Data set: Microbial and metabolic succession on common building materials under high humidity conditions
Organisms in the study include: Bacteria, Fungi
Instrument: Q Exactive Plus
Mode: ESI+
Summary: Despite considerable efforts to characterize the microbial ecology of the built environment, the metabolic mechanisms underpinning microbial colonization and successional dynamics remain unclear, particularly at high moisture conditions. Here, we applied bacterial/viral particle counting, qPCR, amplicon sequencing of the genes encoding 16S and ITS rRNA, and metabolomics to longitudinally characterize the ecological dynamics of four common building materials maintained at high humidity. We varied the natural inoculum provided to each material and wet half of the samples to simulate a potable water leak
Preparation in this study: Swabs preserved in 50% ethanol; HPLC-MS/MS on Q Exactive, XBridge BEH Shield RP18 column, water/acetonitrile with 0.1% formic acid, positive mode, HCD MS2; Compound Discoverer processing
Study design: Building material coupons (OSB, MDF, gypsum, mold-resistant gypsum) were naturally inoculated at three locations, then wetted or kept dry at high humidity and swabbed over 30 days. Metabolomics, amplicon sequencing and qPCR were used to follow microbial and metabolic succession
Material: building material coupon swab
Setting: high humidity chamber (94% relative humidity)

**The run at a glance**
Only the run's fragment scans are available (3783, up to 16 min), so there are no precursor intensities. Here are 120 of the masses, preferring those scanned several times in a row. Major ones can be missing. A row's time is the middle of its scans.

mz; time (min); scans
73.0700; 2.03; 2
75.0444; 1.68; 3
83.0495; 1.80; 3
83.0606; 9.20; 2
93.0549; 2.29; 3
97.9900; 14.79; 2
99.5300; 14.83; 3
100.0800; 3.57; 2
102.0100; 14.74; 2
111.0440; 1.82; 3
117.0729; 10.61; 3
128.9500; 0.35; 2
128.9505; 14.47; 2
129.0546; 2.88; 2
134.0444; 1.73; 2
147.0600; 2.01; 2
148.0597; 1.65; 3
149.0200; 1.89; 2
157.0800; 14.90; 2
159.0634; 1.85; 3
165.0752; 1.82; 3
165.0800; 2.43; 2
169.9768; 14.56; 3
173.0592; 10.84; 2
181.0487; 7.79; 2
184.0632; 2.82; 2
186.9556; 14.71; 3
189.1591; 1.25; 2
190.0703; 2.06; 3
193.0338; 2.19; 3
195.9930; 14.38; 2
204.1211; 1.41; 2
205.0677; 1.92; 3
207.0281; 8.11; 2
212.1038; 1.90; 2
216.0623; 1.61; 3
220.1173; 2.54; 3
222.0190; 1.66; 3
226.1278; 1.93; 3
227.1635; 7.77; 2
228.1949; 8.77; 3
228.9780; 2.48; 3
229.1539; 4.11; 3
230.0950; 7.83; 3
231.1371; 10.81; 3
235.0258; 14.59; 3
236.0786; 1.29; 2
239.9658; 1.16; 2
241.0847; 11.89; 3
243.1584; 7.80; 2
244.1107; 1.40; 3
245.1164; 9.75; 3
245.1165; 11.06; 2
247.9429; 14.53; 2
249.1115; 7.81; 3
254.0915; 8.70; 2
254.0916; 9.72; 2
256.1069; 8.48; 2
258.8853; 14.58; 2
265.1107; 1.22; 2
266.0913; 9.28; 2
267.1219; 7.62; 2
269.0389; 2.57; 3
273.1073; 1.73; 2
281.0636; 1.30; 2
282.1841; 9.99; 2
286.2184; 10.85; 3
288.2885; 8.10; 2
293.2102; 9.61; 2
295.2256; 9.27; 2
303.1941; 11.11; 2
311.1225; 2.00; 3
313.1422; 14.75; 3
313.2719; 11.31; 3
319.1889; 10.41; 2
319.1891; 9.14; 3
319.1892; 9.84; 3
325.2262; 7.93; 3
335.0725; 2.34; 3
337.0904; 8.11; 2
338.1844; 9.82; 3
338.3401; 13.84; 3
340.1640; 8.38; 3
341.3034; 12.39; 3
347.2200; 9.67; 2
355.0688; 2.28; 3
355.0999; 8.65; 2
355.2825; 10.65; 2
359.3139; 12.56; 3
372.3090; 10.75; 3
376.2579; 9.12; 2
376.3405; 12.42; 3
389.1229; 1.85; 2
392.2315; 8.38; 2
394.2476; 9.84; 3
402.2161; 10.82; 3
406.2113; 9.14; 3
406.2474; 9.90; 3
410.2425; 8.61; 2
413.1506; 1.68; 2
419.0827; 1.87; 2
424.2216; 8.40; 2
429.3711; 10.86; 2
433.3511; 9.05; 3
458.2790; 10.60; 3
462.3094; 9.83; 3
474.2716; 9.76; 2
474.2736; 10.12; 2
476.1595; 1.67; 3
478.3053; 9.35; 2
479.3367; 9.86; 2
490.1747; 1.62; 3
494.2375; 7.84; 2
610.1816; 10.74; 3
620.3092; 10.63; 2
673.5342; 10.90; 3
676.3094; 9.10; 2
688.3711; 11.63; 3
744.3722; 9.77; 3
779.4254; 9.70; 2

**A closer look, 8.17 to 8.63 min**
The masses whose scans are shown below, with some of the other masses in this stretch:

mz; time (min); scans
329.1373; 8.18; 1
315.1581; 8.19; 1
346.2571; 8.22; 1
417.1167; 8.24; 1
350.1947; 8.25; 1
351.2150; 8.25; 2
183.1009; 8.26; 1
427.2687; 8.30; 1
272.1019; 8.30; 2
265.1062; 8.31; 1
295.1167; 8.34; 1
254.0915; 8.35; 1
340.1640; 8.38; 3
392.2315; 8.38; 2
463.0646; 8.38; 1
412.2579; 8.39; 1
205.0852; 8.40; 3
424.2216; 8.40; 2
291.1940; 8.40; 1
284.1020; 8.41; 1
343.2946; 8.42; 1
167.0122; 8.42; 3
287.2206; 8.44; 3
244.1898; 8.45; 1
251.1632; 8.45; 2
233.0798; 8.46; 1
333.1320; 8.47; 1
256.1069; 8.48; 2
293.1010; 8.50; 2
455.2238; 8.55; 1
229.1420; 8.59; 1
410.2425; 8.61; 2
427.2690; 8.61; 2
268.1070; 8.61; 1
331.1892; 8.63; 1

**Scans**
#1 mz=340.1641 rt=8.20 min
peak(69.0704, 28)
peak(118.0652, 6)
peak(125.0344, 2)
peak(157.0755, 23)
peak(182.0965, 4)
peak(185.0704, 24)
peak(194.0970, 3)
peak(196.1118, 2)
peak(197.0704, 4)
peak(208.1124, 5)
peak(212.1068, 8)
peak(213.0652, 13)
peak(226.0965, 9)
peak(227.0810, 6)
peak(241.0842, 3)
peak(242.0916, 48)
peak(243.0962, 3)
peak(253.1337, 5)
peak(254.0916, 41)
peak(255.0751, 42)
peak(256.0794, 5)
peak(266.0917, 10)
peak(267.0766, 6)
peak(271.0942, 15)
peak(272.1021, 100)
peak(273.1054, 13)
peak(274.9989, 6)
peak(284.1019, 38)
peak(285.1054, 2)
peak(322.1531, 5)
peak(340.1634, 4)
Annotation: Composition C19H22N3O3+; not identified further. Estimated probability 0.99. Class: Carboxylic acids and derivatives.
Peak assignments: 340.1634 C19H22N3O3+ precursor; 322.1531 C19H20N3O2+ (loss of H2O); 284.1019 C15H14N3O3+ (loss of C4H8); 272.1021 C14H14N3O3+ (loss of C5H8); 271.0942 C14H13N3O3+•; 267.0766 C15H11N2O3+ (loss of C4H11N); 266.0917 C15H12N3O2+ (loss of C4H10O); 255.0751 C14H11N2O3+ (loss of C5H11N); 254.0916 C14H12N3O2+ (loss of C5H10O); 253.1337 C16H17N2O+ (loss of C3H5NO2); 242.0916 C13H12N3O2+ (loss of C6H10O); 227.0810 C13H11N2O2+ (loss of C6H11NO); 226.0965 C13H12N3O+ (loss of C6H10O2); 213.0652 C12H9N2O2+ (loss of C7H13NO); 212.1068 C14H14NO+ (loss of C5H8N2O2); 208.1124 C15H14N+ (loss of C4H8N2O3); 197.0704 C12H9N2O+ (loss of C7H13NO2); 185.0704 C11H9N2O+ (loss of C8H13NO2); 182.0965 C13H12N+ (loss of C6H10N2O3); 157.0755 C10H9N2+ (loss of C9H13NO3); 118.0652 C8H8N+; 69.0704 C5H9+

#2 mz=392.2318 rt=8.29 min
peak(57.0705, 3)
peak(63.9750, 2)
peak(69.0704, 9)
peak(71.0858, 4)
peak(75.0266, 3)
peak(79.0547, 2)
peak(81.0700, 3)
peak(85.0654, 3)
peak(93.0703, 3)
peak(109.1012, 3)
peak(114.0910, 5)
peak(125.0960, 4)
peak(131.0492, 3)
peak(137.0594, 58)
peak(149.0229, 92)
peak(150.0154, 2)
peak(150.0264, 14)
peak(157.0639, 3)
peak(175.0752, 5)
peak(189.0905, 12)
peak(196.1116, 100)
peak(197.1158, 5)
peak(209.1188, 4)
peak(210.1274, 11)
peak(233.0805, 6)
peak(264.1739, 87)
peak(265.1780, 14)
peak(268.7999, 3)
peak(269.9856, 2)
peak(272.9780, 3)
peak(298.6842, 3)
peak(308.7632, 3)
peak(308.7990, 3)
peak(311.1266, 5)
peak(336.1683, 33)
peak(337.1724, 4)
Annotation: Ion C24H30N3O2+, likely [M+H]+ of C24H29N3O2; structure open. Estimated probability 0.81.
Peak assignments: 264.1739 C19H22N+ (loss of C5H8N2O2); 210.1274 C15H16N+ (loss of C9H14N2O2); 196.1116 C14H14N+ (loss of C10H16N2O2); 189.0905 C12H13O2+; 175.0752 C11H11O2+; 137.0594 C8H9O2+; 114.0910 C6H12NO+; 69.0704 C5H9+

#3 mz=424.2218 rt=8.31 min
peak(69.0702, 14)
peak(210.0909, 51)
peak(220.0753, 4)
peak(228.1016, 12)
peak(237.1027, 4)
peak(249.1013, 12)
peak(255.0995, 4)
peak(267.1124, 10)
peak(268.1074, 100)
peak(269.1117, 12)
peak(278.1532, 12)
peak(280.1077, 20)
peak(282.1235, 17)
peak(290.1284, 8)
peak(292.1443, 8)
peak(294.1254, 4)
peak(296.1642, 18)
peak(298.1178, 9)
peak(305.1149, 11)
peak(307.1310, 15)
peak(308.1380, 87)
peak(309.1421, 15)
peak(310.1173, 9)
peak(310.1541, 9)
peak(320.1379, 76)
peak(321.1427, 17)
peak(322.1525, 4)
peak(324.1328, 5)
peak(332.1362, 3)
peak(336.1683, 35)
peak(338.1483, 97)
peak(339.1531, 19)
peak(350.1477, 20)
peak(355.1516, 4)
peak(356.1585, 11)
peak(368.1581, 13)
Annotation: Ion C24H30N3O4+, likely [M+H]+ of C24H29N3O4; structure open. Estimated probability 0.96.
Peak assignments: 368.1581 C20H22N3O4+ (loss of C4H8); 356.1585 C19H22N3O4+ (loss of C5H8); 350.1477 C20H20N3O3+ (loss of C4H10O); 338.1483 C19H20N3O3+ (loss of C5H10O); 324.1328 C18H18N3O3+ (loss of C6H12O); 320.1379 C19H18N3O2+ (loss of C5H12O2); 310.1541 C18H20N3O2+ (loss of C6H10O2); 310.1173 C17H16N3O3+ (loss of C7H14O); 308.1380 C18H18N3O2+ (loss of C6H12O2); 305.1149 C18H15N3O2+•; 298.1178 C16H16N3O3+ (loss of C8H14O); 296.1642 C19H22NO2+ (loss of C5H8N2O2); 292.1443 C18H18N3O+ (loss of C6H12O3); 290.1284 C18H16N3O+ (loss of C6H14O3); 282.1235 C16H16N3O2+ (loss of C8H14O2); 280.1077 C16H14N3O2+ (loss of C8H16O2); 278.1532 C19H20NO+ (loss of C5H10N2O3); 268.1074 C15H14N3O2+ (loss of C9H16O2); 267.1124 C16H15N2O2+ (loss of C8H15NO2); 249.1013 C16H13N2O+ (loss of C8H17NO3); 237.1027 C15H13N2O+ (loss of C9H17NO3); 228.1016 C14H14NO2+ (loss of C10H16N2O2); 210.0909 C14H12NO+; 69.0702 C5H9+

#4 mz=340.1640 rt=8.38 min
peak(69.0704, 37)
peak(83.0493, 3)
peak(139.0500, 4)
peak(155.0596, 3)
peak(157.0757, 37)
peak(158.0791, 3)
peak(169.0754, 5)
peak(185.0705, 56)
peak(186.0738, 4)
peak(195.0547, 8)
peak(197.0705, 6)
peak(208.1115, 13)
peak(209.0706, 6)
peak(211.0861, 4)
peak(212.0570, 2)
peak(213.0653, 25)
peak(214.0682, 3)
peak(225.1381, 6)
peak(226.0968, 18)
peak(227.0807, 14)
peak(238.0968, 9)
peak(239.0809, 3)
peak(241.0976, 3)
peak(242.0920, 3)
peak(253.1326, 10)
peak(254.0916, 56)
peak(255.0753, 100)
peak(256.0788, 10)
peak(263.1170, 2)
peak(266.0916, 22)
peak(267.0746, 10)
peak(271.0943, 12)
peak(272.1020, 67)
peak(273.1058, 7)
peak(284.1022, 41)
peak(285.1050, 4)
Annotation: Ion C19H22N3O3+, likely [M+H]+ of C19H21N3O3; structure open. Estimated probability 0.96.
Peak assignments: 284.1022 C15H14N3O3+ (loss of C4H8); 272.1020 C14H14N3O3+ (loss of C5H8); 271.0943 C14H13N3O3+•; 266.0916 C15H12N3O2+ (loss of C4H10O); 255.0753 C14H11N2O3+ (loss of C5H11N); 254.0916 C14H12N3O2+ (loss of C5H10O); 253.1326 C16H17N2O+ (loss of C3H5NO2); 238.0968 C14H12N3O+ (loss of C5H10O2); 227.0807 C13H11N2O2+ (loss of C6H11NO); 226.0968 C13H12N3O+ (loss of C6H10O2); 225.1381 C15H17N2+ (loss of C4H5NO3); 213.0653 C12H9N2O2+ (loss of C7H13NO); 211.0861 C13H11N2O+ (loss of C6H11NO2); 209.0706 C13H9N2O+ (loss of C6H13NO2); 208.1115 C15H14N+ (loss of C4H8N2O3); 197.0705 C12H9N2O+ (loss of C7H13NO2); 195.0547 C12H7N2O+ (loss of C7H15NO2); 185.0705 C11H9N2O+ (loss of C8H13NO2); 169.0754 C11H9N2+ (loss of C8H13NO3); 157.0757 C10H9N2+ (loss of C9H13NO3); 69.0704 C5H9+
Possible structures for C19H21N3O3 [M+H]+ (probability): C=CC(C)(C)c1[nH]c2ccccc2c1C=C1NC(=O)C(C)(O)NC1=O (0.16); Cristatumin A, C=CC(C)(C)c1[nH]c2ccccc2c1C=C1NC(=O)C(CO)NC1=O (0.06); other (0.78)

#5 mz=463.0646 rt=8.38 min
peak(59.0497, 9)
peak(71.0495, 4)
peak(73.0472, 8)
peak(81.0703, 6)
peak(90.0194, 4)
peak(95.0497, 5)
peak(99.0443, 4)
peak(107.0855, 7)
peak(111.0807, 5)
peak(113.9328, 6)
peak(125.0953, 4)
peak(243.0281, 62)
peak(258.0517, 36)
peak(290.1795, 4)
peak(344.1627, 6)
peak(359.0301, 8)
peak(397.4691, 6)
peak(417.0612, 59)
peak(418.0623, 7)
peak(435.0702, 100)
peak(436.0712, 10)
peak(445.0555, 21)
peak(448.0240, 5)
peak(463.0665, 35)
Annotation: Ion C24H15O10+; neutral C24H14O10, RDBE 18; structure open.
Peak assignments: 463.0665 C24H15O10+ precursor; 445.0555 C24H13O9+ (loss of H2O); 435.0702 C23H15O9+ (loss of CO); 417.0612 C23H13O8+ (loss of CH2O2); 258.0517 C14H10O5+•; 243.0281 C13H7O5+

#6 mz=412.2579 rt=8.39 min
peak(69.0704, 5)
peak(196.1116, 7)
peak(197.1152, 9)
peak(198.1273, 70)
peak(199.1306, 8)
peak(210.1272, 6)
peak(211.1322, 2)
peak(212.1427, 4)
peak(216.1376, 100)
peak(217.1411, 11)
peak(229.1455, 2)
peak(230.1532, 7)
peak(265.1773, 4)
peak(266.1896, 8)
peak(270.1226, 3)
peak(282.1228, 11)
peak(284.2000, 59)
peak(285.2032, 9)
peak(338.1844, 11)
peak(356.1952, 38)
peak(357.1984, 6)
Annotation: Ion C24H34N3O3+, likely [M+H]+ of C24H33N3O3; structure open. Estimated probability 0.99. Class: Carboxylic acids and derivatives.
Peak assignments: 356.1952 C20H26N3O3+ (loss of C4H8); 338.1844 C20H24N3O2+ (loss of C4H10O); 284.2000 C19H26NO+ (loss of C5H8N2O2); 282.1228 C16H16N3O2+ (loss of C8H18O); 266.1896 C19H24N+ (loss of C5H10N2O3); 230.1532 C15H20NO+ (loss of C9H14N2O2); 216.1376 C14H18NO+ (loss of C10H16N2O2); 210.1272 C15H16N+; 198.1273 C14H16N+; 196.1116 C14H14N+; 69.0704 C5H9+

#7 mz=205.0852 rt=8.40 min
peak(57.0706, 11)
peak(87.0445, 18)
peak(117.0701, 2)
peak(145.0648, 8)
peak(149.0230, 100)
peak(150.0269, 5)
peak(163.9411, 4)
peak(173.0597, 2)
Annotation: Composition C12H13O3+; not identified further. May be an in-source fragment. Estimated probability 1.00.
Peak assignments: 149.0230 C8H5O3+ (loss of C4H8); 145.0648 C10H9O+ (loss of C2H4O2); 87.0445 C4H7O2+ (loss of C8H6O); 57.0706 C4H9+ (loss of C8H4O3)

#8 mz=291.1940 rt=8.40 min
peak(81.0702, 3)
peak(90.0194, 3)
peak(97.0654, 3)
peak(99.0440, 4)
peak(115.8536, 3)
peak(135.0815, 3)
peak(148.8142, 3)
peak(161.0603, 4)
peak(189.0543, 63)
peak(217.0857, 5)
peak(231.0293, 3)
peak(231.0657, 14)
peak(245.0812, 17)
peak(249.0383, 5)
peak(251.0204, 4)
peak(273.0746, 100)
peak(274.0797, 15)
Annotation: Tentative composition C18H27O3+. This ion alone may not settle the call. Much of the strong signal is not assigned to this ion.

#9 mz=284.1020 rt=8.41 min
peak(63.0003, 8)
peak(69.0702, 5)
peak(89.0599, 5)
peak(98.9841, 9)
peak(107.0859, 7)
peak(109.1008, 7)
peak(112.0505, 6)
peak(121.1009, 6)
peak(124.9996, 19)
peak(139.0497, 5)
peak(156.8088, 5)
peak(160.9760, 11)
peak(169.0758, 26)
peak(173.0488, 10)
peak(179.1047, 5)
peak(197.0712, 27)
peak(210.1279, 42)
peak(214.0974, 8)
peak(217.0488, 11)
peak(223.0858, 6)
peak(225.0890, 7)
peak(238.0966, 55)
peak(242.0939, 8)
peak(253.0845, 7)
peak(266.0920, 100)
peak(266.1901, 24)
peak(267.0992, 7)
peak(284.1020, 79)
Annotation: Ion C15H14N3O3+, likely [M+H]+ of C15H13N3O3; structure open. Estimated probability 0.84.
Peak assignments: 284.1020 C15H14N3O3+ precursor; 266.0920 C15H12N3O2+ (loss of H2O); 238.0966 C14H12N3O+ (loss of CH2O2); 223.0858 C14H11N2O+ (loss of CH3NO2); 217.0488 C10H7N3O3+•; 214.0974 C12H12N3O+ (loss of C3H2O2); 197.0712 C12H9N2O+ (loss of C3H5NO2); 169.0758 C11H9N2+ (loss of C4H5NO3); 139.0497 C6H7N2O2+ (loss of C9H7NO); 112.0505 C4H6N3O+ (loss of C11H8O2); 69.0702 C5H9+

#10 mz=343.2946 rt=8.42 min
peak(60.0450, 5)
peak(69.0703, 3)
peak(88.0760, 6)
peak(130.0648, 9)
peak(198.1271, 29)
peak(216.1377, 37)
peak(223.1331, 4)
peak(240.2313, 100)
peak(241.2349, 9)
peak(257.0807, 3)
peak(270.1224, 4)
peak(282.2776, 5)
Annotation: Composition C19H39N2O3+; not identified further. Estimated probability 0.99. Class: Carboxylic acids and derivatives.
Peak assignments: 282.2776 C18H36NO+ (loss of CH3NO2); 240.2313 C15H30NO+ (loss of C4H9NO2); 130.0648 C9H8N+; 88.0760 C4H10NO+; 60.0450 C2H6NO+

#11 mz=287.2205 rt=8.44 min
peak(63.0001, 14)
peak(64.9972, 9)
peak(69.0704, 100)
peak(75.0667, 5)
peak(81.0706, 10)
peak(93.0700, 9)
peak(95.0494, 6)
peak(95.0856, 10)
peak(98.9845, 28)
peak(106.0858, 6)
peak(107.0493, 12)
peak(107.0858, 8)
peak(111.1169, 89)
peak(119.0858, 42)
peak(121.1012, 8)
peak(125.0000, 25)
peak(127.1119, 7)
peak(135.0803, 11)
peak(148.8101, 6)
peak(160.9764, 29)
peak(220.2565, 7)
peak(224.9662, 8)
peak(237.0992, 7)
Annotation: 2,2,4-Trimethyl-1,3-pentadienol diisobutyrate, CC(C)C(=O)OCC(C)(C)C(OC(=O)C(C)C)C(C)C; C16H30O4, [M+H]+. No standard was run. Estimated probability 0.91. Class: Carboxylic acids and derivatives.
Peak assignments: 135.0803 C9H11O+; 127.1119 C8H15O+ (loss of C8H16O3); 121.1012 C9H13+; 119.0858 C9H11+; 111.1169 C8H15+ (loss of C8H16O4); 107.0858 C8H11+; 107.0493 C7H7O+; 95.0856 C7H11+ (loss of C9H20O4); 95.0494 C6H7O+; 93.0700 C7H9+; 81.0706 C6H9+; 69.0704 C5H9+
Possible structures for C16H30O4 [M+H]+ (probability): 2,2,4-Trimethyl-1,3-pentadienol diisobutyrate, CC(C)C(=O)OCC(C)(C)C(OC(=O)C(C)C)C(C)C (0.91); other (0.09)

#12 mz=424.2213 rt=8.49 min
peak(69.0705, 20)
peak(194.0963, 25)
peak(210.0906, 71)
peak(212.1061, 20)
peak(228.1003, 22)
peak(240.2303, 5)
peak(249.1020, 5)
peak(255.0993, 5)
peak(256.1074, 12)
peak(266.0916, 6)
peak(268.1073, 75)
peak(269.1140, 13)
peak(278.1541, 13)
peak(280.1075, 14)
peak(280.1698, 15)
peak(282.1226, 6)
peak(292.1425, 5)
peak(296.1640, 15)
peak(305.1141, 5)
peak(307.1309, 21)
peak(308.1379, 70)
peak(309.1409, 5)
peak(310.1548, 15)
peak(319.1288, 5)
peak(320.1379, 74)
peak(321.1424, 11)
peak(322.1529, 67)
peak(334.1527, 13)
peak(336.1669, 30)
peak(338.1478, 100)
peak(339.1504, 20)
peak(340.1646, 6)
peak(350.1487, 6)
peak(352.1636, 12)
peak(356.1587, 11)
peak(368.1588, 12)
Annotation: Ion C24H30N3O4+, likely [M+H]+ of C24H29N3O4; structure open. Estimated probability 0.97.
Peak assignments: 368.1588 C20H22N3O4+ (loss of C4H8); 356.1587 C19H22N3O4+ (loss of C5H8); 352.1636 C20H22N3O3+ (loss of C4H8O); 350.1487 C20H20N3O3+ (loss of C4H10O); 340.1646 C19H22N3O3+ (loss of C5H8O); 338.1478 C19H20N3O3+ (loss of C5H10O); 320.1379 C19H18N3O2+ (loss of C5H12O2); 310.1548 C18H20N3O2+ (loss of C6H10O2); 308.1379 C18H18N3O2+ (loss of C6H12O2); 307.1309 C18H17N3O2+•; 296.1640 C19H22NO2+ (loss of C5H8N2O2); 292.1425 C18H18N3O+ (loss of C6H12O3); 282.1226 C16H16N3O2+ (loss of C8H14O2); 280.1698 C19H22NO+ (loss of C5H8N2O3); 280.1075 C16H14N3O2+ (loss of C8H16O2); 278.1541 C19H20NO+ (loss of C5H10N2O3); 268.1073 C15H14N3O2+ (loss of C9H16O2); 266.0916 C15H12N3O2+ (loss of C9H18O2); 256.1074 C14H14N3O2+ (loss of C10H16O2); 249.1020 C16H13N2O+ (loss of C8H17NO3); 212.1061 C14H14NO+; 210.0906 C14H12NO+; 194.0963 C14H12N+; 69.0705 C5H9+

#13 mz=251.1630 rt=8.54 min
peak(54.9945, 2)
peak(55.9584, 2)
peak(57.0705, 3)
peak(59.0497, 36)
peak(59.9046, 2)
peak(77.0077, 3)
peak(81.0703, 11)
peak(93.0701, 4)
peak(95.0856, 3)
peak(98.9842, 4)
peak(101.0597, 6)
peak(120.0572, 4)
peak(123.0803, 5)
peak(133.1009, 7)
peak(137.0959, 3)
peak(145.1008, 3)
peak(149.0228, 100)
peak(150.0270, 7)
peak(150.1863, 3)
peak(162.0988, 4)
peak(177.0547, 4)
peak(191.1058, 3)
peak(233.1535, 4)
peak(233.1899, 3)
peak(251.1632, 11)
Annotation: Ion C15H23O3+, likely [M+H]+ of C15H22O3; structure open. Much of the strong signal is not assigned to this ion.

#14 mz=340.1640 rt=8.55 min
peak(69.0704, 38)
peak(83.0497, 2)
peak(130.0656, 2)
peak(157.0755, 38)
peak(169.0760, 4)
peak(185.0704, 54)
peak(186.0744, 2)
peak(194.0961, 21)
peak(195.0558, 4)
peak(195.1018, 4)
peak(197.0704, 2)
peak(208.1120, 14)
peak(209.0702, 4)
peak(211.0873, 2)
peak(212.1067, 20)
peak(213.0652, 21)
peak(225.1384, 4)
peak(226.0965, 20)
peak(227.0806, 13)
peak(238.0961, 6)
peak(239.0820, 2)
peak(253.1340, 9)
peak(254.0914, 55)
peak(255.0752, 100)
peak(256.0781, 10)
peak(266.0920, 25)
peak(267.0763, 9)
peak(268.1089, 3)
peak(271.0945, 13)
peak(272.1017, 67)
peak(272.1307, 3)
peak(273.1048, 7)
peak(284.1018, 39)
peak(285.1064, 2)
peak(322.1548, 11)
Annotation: Composition C19H22N3O3+; not identified further. Estimated probability 0.96.
Peak assignments: 322.1548 C19H20N3O2+ (loss of H2O); 284.1018 C15H14N3O3+ (loss of C4H8); 272.1017 C14H14N3O3+ (loss of C5H8); 271.0945 C14H13N3O3+•; 267.0763 C15H11N2O3+ (loss of C4H11N); 266.0920 C15H12N3O2+ (loss of C4H10O); 255.0752 C14H11N2O3+ (loss of C5H11N); 254.0914 C14H12N3O2+ (loss of C5H10O); 253.1340 C16H17N2O+ (loss of C3H5NO2); 238.0961 C14H12N3O+ (loss of C5H10O2); 227.0806 C13H11N2O2+ (loss of C6H11NO); 226.0965 C13H12N3O+ (loss of C6H10O2); 213.0652 C12H9N2O2+ (loss of C7H13NO); 212.1067 C14H14NO+ (loss of C5H8N2O2); 208.1120 C15H14N+ (loss of C4H8N2O3); 194.0961 C14H12N+ (loss of C5H10N2O3); 185.0704 C11H9N2O+ (loss of C8H13NO2); 157.0755 C10H9N2+ (loss of C9H13NO3); 69.0704 C5H9+

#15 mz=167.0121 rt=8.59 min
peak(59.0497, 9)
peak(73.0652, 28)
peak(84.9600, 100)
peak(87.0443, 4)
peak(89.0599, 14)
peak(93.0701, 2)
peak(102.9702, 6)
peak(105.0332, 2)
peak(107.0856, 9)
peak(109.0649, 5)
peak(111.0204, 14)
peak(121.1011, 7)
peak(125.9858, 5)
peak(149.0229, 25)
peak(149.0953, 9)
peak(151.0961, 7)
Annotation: By mass alone: 59.0497 C3H7O+.

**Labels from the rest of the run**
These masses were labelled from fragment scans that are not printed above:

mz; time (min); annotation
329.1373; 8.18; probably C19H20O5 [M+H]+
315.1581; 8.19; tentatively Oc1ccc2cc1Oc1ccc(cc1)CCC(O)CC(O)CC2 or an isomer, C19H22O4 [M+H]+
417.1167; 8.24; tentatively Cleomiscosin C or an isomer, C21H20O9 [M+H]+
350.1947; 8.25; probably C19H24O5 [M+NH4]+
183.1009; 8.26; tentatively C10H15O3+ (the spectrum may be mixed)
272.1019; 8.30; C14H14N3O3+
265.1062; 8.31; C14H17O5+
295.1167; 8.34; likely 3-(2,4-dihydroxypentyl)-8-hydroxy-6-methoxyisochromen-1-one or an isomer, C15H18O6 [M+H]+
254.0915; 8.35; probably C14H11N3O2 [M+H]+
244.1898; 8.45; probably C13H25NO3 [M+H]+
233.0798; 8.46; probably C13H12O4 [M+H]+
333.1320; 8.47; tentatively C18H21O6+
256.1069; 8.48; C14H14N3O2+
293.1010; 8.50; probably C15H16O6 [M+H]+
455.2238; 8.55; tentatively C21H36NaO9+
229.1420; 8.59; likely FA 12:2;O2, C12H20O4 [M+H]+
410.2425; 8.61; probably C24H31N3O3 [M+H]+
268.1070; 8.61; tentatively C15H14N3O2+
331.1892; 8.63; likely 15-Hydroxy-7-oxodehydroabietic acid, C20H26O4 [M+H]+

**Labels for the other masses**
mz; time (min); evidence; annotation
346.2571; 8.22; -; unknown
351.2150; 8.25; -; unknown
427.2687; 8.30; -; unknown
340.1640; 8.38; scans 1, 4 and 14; probably C19H21N3O3 [M+H]+
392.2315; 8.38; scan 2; probably C24H29N3O2 [M+H]+
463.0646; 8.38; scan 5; C24H15O10+
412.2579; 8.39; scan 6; probably C24H33N3O3 [M+H]+
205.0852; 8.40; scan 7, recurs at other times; C12H13O3+ (perhaps background, or a peak's tail)
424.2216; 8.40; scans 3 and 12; probably C24H29N3O4 [M+H]+
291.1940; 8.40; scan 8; tentatively C18H27O3+ (the spectrum may be mixed)
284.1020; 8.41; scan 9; probably C15H13N3O3 [M+H]+
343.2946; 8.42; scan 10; C19H39N2O3+
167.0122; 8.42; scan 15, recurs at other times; unknown (perhaps background, or a peak's tail)
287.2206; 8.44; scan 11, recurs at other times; 2,2,4-Trimethyl-1,3-pentadienol diisobutyrate, C16H30O4 [M+H]+, usually a lab contaminant (perhaps background, or a peak's tail)
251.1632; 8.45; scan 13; probably C15H22O3 [M+H]+ (the spectrum may be mixed)
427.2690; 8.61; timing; probably [M+NH4]+ of the molecule that gives 410.2425 (C24H31N3O3)

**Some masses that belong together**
- At 8.61 min, 2 masses probably come from one molecule, C24H31N3O3: 410.2425 [M+H]+ and 427.2690 [M+NH4]+.